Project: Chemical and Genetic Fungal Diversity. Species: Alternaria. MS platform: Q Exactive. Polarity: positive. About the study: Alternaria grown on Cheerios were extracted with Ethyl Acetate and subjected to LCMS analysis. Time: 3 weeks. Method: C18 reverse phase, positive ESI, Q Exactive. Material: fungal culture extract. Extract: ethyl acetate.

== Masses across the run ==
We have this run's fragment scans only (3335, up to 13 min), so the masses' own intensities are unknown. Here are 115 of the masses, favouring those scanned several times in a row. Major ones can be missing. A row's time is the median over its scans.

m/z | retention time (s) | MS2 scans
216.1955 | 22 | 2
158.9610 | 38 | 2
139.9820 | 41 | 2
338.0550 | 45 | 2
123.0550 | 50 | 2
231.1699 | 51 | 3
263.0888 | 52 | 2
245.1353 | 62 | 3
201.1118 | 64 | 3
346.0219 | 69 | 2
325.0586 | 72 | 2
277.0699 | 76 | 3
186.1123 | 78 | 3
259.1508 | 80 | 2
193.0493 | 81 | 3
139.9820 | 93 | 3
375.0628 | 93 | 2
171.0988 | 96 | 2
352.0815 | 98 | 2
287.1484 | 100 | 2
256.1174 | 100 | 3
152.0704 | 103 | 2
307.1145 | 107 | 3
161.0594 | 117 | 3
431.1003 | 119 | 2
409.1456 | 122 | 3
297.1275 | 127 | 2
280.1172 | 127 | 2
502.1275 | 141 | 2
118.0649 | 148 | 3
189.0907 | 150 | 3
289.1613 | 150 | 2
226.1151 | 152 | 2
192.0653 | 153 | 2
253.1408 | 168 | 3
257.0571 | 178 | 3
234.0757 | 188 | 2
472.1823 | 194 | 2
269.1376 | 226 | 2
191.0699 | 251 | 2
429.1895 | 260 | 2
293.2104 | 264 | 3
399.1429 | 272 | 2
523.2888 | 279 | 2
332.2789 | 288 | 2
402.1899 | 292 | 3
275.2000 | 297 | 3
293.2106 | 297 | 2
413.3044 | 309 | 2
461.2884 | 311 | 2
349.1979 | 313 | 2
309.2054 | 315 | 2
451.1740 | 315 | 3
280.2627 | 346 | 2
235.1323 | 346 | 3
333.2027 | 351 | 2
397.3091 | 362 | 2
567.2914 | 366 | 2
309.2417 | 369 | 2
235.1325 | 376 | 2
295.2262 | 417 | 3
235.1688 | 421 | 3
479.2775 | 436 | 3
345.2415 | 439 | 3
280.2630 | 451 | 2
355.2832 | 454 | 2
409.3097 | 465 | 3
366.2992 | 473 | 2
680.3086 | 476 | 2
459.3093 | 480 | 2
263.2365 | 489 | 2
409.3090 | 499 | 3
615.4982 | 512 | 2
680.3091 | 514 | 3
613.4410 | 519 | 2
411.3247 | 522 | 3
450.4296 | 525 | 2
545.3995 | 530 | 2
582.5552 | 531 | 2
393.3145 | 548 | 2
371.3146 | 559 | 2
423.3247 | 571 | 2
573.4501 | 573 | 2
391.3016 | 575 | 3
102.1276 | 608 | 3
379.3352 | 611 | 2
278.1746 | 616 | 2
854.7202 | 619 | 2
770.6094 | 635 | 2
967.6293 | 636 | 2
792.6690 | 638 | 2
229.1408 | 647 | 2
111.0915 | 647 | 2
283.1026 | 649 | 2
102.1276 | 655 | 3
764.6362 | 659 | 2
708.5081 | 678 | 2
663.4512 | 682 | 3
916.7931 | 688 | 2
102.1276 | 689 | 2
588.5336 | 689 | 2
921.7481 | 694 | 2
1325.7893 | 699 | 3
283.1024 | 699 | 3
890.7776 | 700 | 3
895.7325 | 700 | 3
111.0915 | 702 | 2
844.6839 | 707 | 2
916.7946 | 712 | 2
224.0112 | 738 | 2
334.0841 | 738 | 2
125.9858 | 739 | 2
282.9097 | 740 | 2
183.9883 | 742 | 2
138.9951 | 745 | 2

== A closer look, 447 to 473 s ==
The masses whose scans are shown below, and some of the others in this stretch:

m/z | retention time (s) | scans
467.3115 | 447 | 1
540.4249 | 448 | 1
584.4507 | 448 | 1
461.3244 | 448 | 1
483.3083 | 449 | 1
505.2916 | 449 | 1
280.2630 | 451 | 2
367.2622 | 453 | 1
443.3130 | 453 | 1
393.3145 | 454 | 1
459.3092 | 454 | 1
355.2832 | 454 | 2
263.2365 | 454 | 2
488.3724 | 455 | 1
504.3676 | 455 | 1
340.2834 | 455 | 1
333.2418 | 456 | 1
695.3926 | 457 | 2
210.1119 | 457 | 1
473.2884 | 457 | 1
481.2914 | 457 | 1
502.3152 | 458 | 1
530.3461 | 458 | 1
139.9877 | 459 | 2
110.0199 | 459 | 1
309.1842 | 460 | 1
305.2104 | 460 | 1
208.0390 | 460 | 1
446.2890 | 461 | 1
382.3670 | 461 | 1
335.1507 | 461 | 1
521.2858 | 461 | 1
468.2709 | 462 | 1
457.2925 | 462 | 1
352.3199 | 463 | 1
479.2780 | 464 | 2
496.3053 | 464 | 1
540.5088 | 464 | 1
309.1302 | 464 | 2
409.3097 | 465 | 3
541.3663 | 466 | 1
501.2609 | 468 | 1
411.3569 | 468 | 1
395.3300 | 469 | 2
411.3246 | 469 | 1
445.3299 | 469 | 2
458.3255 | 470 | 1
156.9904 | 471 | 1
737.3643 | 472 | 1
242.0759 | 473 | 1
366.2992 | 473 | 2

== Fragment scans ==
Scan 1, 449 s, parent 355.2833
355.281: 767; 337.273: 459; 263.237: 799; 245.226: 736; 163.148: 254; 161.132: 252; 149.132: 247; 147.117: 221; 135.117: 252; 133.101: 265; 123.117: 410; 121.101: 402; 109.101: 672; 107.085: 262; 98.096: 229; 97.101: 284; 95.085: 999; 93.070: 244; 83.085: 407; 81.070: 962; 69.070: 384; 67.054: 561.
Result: Losses from the precursor: H2O to 337.273. By mass alone: 163.148 C12H19+, 149.132 C11H17+, 147.117 C11H15+, 135.117 C10H15+, 133.101 C10H13+, 123.117 C9H15+, 121.101 C9H13+, 109.101 C8H13+, 107.085 C8H11+, 98.096 C6H12N+, 97.101 C7H13+, 95.085 C7H11+, 93.070 C7H9+, 83.085 C6H11+, 81.070 C6H9+, 69.070 C5H9+, 67.054 C5H7+.

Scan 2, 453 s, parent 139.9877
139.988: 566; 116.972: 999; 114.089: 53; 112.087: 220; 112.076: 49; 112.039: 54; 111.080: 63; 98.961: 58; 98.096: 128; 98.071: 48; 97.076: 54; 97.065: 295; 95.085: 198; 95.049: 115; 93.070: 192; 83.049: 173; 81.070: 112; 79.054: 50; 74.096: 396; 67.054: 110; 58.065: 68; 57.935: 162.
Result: Unknown.

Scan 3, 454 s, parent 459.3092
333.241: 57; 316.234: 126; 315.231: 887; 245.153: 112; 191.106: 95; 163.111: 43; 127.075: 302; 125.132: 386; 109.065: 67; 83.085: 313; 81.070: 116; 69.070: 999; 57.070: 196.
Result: [M+H]+ of C28H42O5; a weak lead is Chaxine B, CC(C)C(C)C=CC(C)C1CCC2C(=CC(=O)OC3(C)CCC(O)CC3=O)C(=O)CCC21C or something close to it. Class: Prenol lipids.
Candidates for C28H42O5 [M+H]+, with the chance of each:
- Chaxine B, CC(C)C(C)C=CC(C)C1CCC2C(=CC(=O)OC3(C)CCC(O)CC3=O)C(=O)CCC21C, p=0.38
- CC(C)C(C)C=CC(C)C1CCC2C(=CC(=O)OC3CCC(C)(O)C(=O)C3)C(=O)CCC21C, p=0.22
- something else, p=0.40
Peak formulas, by exact mass:
- 57.070 = C4H9+
- 69.070 = C5H9+
- 81.070 = C6H9+
- 83.085 = C6H11+
- 109.065 = C7H9O+
- 125.132 = C9H17+
- 127.075 = C7H11O2+
- 163.111 = C11H15O+
- 191.106 = C12H15O2+
- 245.153 = C16H21O2+
- 315.231 = C21H31O2+
- 333.241 = C21H33O3+

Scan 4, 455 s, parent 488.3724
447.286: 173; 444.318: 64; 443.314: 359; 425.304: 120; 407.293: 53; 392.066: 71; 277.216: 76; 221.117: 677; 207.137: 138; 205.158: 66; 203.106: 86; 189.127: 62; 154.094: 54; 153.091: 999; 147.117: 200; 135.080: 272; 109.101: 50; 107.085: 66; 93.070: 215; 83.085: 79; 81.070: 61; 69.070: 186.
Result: Ion C30H50NO4+, likely [M+NH4]+ of C30H46O4; structure open.
Peak formulas, by exact mass:
- 69.070 = C5H9+
- 81.070 = C6H9+
- 83.085 = C6H11+
- 93.070 = C7H9+
- 107.085 = C8H11+
- 109.101 = C8H13+
- 135.080 = C9H11O+
- 147.117 = C11H15+
- 153.091 = C9H13O2+
- 189.127 = C13H17O+
- 203.106 = C13H15O2+
- 205.158 = C14H21O+
- 207.137 = C13H19O2+
- 221.117 = C13H17O3+
- 277.216 = C18H29O2+
- 407.293 = C28H39O2+
- 425.304 = C28H41O3+
- 443.314 = C28H43O4+

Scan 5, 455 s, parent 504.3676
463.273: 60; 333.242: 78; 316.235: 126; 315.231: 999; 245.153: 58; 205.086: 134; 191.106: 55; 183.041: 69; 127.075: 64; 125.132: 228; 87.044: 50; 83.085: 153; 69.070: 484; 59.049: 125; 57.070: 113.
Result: Ion C30H50NO5+, likely [M+NH4]+ of C30H46O5; structure open.
Peak formulas, by exact mass:
- 57.070 = C4H9+
- 59.049 = C3H7O+
- 69.070 = C5H9+
- 83.085 = C6H11+
- 87.044 = C4H7O2+
- 125.132 = C9H17+
- 127.075 = C7H11O2+
- 191.106 = C12H15O2+
- 205.086 = C12H13O3+
- 245.153 = C16H21O2+
- 315.231 = C21H31O2+
- 333.242 = C21H33O3+

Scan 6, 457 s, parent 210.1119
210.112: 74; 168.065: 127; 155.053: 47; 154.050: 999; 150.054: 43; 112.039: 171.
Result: Ion C11H16NO3+, likely [M+H]+ of C11H15NO3; structure open.
Peak formulas, by exact mass:
- 112.039 = C5H6NO2+
- 150.054 = C8H8NO2+
- 154.050 = C7H8NO3+
- 168.065 = C8H10NO3+
- 210.112 = precursor

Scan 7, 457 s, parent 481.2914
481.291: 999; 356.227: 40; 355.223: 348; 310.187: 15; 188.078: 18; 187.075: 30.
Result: Comes out with scan 3, and together they fit one molecule, C28H42O5, as [M+H]+ there and [M+Na]+ here. So this ion is probably C28H42NaO5+.
Peak formulas, by exact mass:
- 187.075 = C12H11O2+
- 355.223 = C21H32NaO3+
- 481.291 = precursor

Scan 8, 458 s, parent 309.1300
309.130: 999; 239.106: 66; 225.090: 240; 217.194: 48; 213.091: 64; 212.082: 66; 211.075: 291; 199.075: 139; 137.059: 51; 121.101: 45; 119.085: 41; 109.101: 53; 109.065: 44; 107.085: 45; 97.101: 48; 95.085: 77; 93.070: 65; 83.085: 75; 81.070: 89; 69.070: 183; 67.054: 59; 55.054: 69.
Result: Tentative composition C14H22NaO6+. A better scan would help confirm this.
Peak formulas, by exact mass:
- 55.054 = C4H7+
- 67.054 = C5H7+
- 69.070 = C5H9+
- 81.070 = C6H9+
- 83.085 = C6H11+
- 93.070 = C7H9+
- 95.085 = C7H11+
- 97.101 = C7H13+
- 107.085 = C8H11+
- 109.065 = C7H9O+
- 109.101 = C8H13+
- 119.085 = C9H11+
- 121.101 = C9H13+
- 137.059 = C8H9O2+
- 199.075 = C13H11O2+
- 213.091 = C14H13O2+
- 309.130 = precursor

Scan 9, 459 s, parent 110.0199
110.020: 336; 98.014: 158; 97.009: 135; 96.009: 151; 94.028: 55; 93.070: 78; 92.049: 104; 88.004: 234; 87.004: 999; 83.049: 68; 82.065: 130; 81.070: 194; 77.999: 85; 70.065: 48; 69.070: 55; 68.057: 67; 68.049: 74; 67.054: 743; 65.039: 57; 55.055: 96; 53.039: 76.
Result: Likely inorganic or metal-containing ion. A better scan would help confirm this.

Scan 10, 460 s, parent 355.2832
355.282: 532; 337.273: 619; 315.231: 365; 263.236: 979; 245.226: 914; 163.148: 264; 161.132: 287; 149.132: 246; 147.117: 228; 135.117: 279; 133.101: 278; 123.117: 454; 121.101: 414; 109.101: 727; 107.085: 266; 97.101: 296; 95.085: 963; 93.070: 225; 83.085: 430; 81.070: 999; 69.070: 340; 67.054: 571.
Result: Ion C21H39O4+, likely [M+H]+ of C21H38O4; structure open.
Peak formulas, by exact mass:
- 67.054 = C5H7+
- 69.070 = C5H9+
- 81.070 = C6H9+
- 83.085 = C6H11+
- 93.070 = C7H9+
- 95.085 = C7H11+
- 97.101 = C7H13+
- 107.085 = C8H11+
- 109.101 = C8H13+
- 121.101 = C9H13+
- 123.117 = C9H15+
- 133.101 = C10H13+
- 135.117 = C10H15+
- 147.117 = C11H15+
- 149.132 = C11H17+
- 161.132 = C12H17+
- 163.148 = C12H19+
- 245.226 = C18H29+
- 263.236 = C18H31O+
- 337.273 = C21H37O3+
- 355.282 = precursor

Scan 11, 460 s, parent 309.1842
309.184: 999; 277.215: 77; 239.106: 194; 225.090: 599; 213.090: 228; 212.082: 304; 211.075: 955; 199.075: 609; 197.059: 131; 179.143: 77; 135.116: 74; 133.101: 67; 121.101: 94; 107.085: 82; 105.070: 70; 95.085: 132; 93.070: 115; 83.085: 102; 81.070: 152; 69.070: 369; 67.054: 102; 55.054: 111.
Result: The ion is C21H25O2+.
Peak formulas, by exact mass:
- 55.054 = C4H7+
- 67.054 = C5H7+
- 69.070 = C5H9+
- 81.070 = C6H9+
- 83.085 = C6H11+
- 93.070 = C7H9+
- 95.085 = C7H11+
- 105.070 = C8H9+
- 107.085 = C8H11+
- 121.101 = C9H13+
- 133.101 = C10H13+
- 135.116 = C10H15+
- 179.143 = C12H19O+
- 197.059 = C13H9O2+
- 199.075 = C13H11O2+
- 211.075 = C14H11O2+
- 212.082 = C14H12O2+•
- 213.090 = C14H13O2+
- 225.090 = C15H13O2+
- 239.106 = C16H15O2+
- 309.184 = precursor

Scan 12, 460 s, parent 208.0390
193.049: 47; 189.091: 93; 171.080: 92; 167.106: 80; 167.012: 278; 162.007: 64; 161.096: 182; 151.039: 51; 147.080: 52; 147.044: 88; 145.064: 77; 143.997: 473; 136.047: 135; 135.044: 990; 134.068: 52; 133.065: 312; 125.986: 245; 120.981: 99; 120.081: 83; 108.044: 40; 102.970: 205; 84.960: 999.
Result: Probably not a sample metabolite as such: calcium adduct ion, CaC7H10N3O2+. A better scan would help confirm this.

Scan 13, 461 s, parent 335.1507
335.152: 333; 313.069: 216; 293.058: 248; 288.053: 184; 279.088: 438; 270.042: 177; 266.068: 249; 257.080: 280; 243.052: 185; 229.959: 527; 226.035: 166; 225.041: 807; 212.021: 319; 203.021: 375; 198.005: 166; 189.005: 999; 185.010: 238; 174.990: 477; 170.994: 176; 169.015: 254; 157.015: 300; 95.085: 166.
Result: Losses from the precursor: C4H8 to 279.088. By mass alone: 95.085 C7H11+.

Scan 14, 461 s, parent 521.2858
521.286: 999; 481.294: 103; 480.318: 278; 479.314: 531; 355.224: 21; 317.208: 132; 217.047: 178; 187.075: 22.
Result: Tentative composition C30H42NaO6+. This ion alone may not settle the call.

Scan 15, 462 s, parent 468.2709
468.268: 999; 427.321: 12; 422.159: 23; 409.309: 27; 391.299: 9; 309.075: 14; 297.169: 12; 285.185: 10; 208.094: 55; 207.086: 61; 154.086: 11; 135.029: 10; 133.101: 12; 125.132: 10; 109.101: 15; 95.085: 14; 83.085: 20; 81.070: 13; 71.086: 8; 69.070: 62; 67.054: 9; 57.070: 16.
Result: By mass alone: 154.086 C8H12NO2+, 133.101 C10H13+, 125.132 C9H17+, 109.101 C8H13+, 95.085 C7H11+, 83.085 C6H11+, 81.070 C6H9+, 71.086 C5H11+, 69.070 C5H9+, 67.054 C5H7+, 57.070 C4H9+. Formula candidates: C21H43NO8P+ 0.31.

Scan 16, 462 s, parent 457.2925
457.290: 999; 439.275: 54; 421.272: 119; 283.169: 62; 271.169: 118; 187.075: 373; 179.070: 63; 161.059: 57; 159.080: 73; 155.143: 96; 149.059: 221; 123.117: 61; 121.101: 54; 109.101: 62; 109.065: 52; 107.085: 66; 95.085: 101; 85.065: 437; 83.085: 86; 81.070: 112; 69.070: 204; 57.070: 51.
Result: Losses from the precursor: 2 H2O to 421.272. By mass alone: 155.143 C10H19O+, 123.117 C9H15+, 121.101 C9H13+, 109.101 C8H13+, 109.065 C7H9O+, 107.085 C8H11+, 95.085 C7H11+, 85.065 C5H9O+, 83.085 C6H11+, 81.070 C6H9+, 69.070 C5H9+, 57.070 C4H9+. Formula candidates: C28H41O5+ 0.33.

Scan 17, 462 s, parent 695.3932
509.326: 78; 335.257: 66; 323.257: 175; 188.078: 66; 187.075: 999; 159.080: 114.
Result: Formula candidates: C44H55O7+ 0.56. The first would be C44H54O7 as [M+H]+. If C44H55O7+: fragments: 509.326 C32H45O5+, 335.257 C21H35O3+, 323.257 C20H35O3+, 187.075 C12H11O2+, 159.080 C11H11O+.

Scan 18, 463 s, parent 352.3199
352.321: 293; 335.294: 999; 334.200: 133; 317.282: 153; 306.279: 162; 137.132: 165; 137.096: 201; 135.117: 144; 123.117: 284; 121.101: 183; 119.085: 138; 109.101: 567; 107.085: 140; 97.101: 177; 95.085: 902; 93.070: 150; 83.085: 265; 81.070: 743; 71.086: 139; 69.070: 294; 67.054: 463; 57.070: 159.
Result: Ion C22H42NO2+, likely [M+NH4]+ of C22H38O2; structure open. Class: Fatty Acyls.
Peak formulas, by exact mass:
- 57.070 = C4H9+
- 67.054 = C5H7+
- 69.070 = C5H9+
- 71.086 = C5H11+
- 81.070 = C6H9+
- 83.085 = C6H11+
- 93.070 = C7H9+
- 95.085 = C7H11+
- 97.101 = C7H13+
- 107.085 = C8H11+
- 109.101 = C8H13+
- 119.085 = C9H11+
- 121.101 = C9H13+
- 123.117 = C9H15+
- 135.117 = C10H15+
- 137.096 = C9H13O+
- 137.132 = C10H17+
- 306.279 = C20H36NO+
- 317.282 = C22H37O+
- 335.294 = C22H39O2+
- 352.321 = precursor

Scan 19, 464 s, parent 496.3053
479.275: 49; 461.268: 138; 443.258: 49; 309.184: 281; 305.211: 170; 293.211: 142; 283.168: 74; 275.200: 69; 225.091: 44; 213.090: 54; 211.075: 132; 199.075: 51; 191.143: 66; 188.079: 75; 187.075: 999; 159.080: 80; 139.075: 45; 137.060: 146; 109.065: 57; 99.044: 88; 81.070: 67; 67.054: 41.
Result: Ion C30H42NO5+, likely [M+NH4]+ of C30H38O5; structure open.
Peak formulas, by exact mass:
- 67.054 = C5H7+
- 81.070 = C6H9+
- 99.044 = C5H7O2+
- 109.065 = C7H9O+
- 137.060 = C8H9O2+
- 139.075 = C8H11O2+
- 159.080 = C11H11O+
- 187.075 = C12H11O2+
- 191.143 = C13H19O+
- 199.075 = C13H11O2+
- 211.075 = C14H11O2+
- 213.090 = C14H13O2+
- 225.091 = C15H13O2+
- 275.200 = C18H27O2+
- 283.168 = C19H23O2+
- 293.211 = C18H29O3+
- 305.211 = C19H29O3+
- 309.184 = C21H25O2+
- 443.258 = C30H35O3+
- 461.268 = C30H37O4+

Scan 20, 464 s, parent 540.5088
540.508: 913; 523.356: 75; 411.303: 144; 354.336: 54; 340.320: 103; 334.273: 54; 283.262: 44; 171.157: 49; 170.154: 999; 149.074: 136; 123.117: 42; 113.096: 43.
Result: Formula candidates: C32H66N3O3+ 0.84. The first would be C32H65N3O3 as [M+H]+. If C32H66N3O3+: assigned ions: 354.336 C22H44NO2+, 340.320 C21H42NO2+, 283.262 C18H35O2+, 170.154 C10H20NO+, 123.117 C9H15+, 113.096 C7H13O+.

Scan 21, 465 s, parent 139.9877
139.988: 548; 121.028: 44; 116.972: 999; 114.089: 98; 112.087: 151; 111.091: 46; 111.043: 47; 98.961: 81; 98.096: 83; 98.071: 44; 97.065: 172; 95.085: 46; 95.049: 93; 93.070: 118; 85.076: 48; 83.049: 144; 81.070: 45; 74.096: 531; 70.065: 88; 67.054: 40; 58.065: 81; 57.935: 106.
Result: Not annotated.

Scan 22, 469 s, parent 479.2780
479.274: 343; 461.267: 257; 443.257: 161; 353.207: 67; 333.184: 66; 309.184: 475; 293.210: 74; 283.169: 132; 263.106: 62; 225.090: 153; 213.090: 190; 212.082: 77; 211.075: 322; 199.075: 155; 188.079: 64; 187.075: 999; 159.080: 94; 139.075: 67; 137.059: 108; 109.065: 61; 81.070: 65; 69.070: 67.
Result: Comes out with scan 19, and together they fit one molecule, C30H38O5, as [M+NH4]+ there and [M+H]+ here. The ion is then C30H39O5+.
Peak formulas, by exact mass:
- 69.070 = C5H9+
- 81.070 = C6H9+
- 109.065 = C7H9O+
- 137.059 = C8H9O2+
- 139.075 = C8H11O2+
- 159.080 = C11H11O+
- 187.075 = C12H11O2+
- 199.075 = C13H11O2+
- 211.075 = C14H11O2+
- 213.090 = C14H13O2+
- 225.090 = C15H13O2+
- 263.106 = C18H15O2+
- 283.169 = C19H23O2+
- 293.210 = C18H29O3+
- 309.184 = C21H25O2+
- 333.184 = C23H25O2+
- 443.257 = C30H35O3+
- 461.267 = C30H37O4+
- 479.274 = precursor

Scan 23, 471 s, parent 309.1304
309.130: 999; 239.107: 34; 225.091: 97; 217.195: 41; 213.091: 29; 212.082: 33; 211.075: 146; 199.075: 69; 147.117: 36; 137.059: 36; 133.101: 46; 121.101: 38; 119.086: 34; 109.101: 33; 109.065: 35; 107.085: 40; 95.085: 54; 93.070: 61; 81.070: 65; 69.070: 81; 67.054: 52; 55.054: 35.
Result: Tentative composition C14H22NaO6+. A better scan would help confirm this.
Peak formulas, by exact mass:
- 55.054 = C4H7+
- 67.054 = C5H7+
- 69.070 = C5H9+
- 81.070 = C6H9+
- 93.070 = C7H9+
- 95.085 = C7H11+
- 107.085 = C8H11+
- 109.065 = C7H9O+
- 109.101 = C8H13+
- 119.086 = C9H11+
- 121.101 = C9H13+
- 133.101 = C10H13+
- 137.059 = C8H9O2+
- 147.117 = C11H15+
- 199.075 = C13H11O2+
- 213.091 = C14H13O2+
- 309.130 = precursor

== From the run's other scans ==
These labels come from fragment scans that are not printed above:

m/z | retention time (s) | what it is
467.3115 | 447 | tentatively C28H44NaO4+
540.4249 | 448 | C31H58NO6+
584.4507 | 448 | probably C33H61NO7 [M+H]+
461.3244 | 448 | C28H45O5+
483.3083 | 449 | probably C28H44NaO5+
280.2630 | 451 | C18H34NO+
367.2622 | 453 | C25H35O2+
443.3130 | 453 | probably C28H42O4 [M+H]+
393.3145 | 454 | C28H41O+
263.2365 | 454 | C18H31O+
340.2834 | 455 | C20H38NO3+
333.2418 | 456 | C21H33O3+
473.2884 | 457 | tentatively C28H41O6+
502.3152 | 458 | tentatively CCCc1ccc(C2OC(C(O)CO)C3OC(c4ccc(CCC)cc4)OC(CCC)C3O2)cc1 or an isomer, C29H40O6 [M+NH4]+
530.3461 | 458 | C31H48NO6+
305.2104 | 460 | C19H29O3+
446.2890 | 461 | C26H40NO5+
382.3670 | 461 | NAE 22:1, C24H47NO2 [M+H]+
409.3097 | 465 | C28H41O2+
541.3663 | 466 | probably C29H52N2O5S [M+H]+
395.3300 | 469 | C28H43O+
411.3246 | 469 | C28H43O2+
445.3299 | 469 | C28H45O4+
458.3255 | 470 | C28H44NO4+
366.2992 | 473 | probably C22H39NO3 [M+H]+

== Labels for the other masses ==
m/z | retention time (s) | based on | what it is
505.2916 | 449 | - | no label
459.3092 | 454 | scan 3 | tentatively Chaxine B or an isomer, C28H42O5 [M+H]+
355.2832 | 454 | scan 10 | probably C21H38O4 [M+H]+
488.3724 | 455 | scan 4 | probably C30H46O4 [M+NH4]+
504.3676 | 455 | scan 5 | probably C30H46O5 [M+NH4]+
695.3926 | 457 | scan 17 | no label
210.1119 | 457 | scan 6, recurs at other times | probably C11H15NO3 [M+H]+ (perhaps background, or a peak's tail)
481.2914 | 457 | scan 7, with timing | probably [M+Na]+ of the molecule that gives 459.3092 (tentatively Chaxine B or an isomer)
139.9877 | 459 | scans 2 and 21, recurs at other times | no label (perhaps background, or a peak's tail)
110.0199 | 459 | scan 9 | probably an inorganic or metal-containing ion
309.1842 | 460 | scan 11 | C21H25O2+
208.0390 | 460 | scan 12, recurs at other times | probably a calcium adduct ion (perhaps background, or a peak's tail)
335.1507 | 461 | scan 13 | no label
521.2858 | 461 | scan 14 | tentatively C30H42NaO6+
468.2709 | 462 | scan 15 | no label
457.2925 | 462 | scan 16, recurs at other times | no label (perhaps background, or a peak's tail)
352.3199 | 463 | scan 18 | probably C22H38O2 [M+NH4]+
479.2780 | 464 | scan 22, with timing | probably [M+H]+ of the molecule that gives 496.3053 (C30H38O5)
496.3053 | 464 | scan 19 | probably C30H38O5 [M+NH4]+
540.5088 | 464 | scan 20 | no label
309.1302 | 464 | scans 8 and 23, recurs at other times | tentatively C14H22NaO6+ (perhaps background, or a peak's tail)
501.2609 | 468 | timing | probably [M+Na]+ of the molecule that gives 496.3053 (C30H38O5)
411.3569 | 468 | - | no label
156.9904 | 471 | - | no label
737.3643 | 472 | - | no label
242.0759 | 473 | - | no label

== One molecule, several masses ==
- At 454 s, 2 masses probably come from one molecule, tentatively Chaxine B or an isomer (C28H42O5): 459.3092 [M+H]+ and 481.2914 [M+Na]+.
- At 464 s, 3 masses probably come from one molecule, C30H38O5: 496.3053 [M+NH4]+, 479.2780 [M+H]+ and 501.2609 [M+Na]+.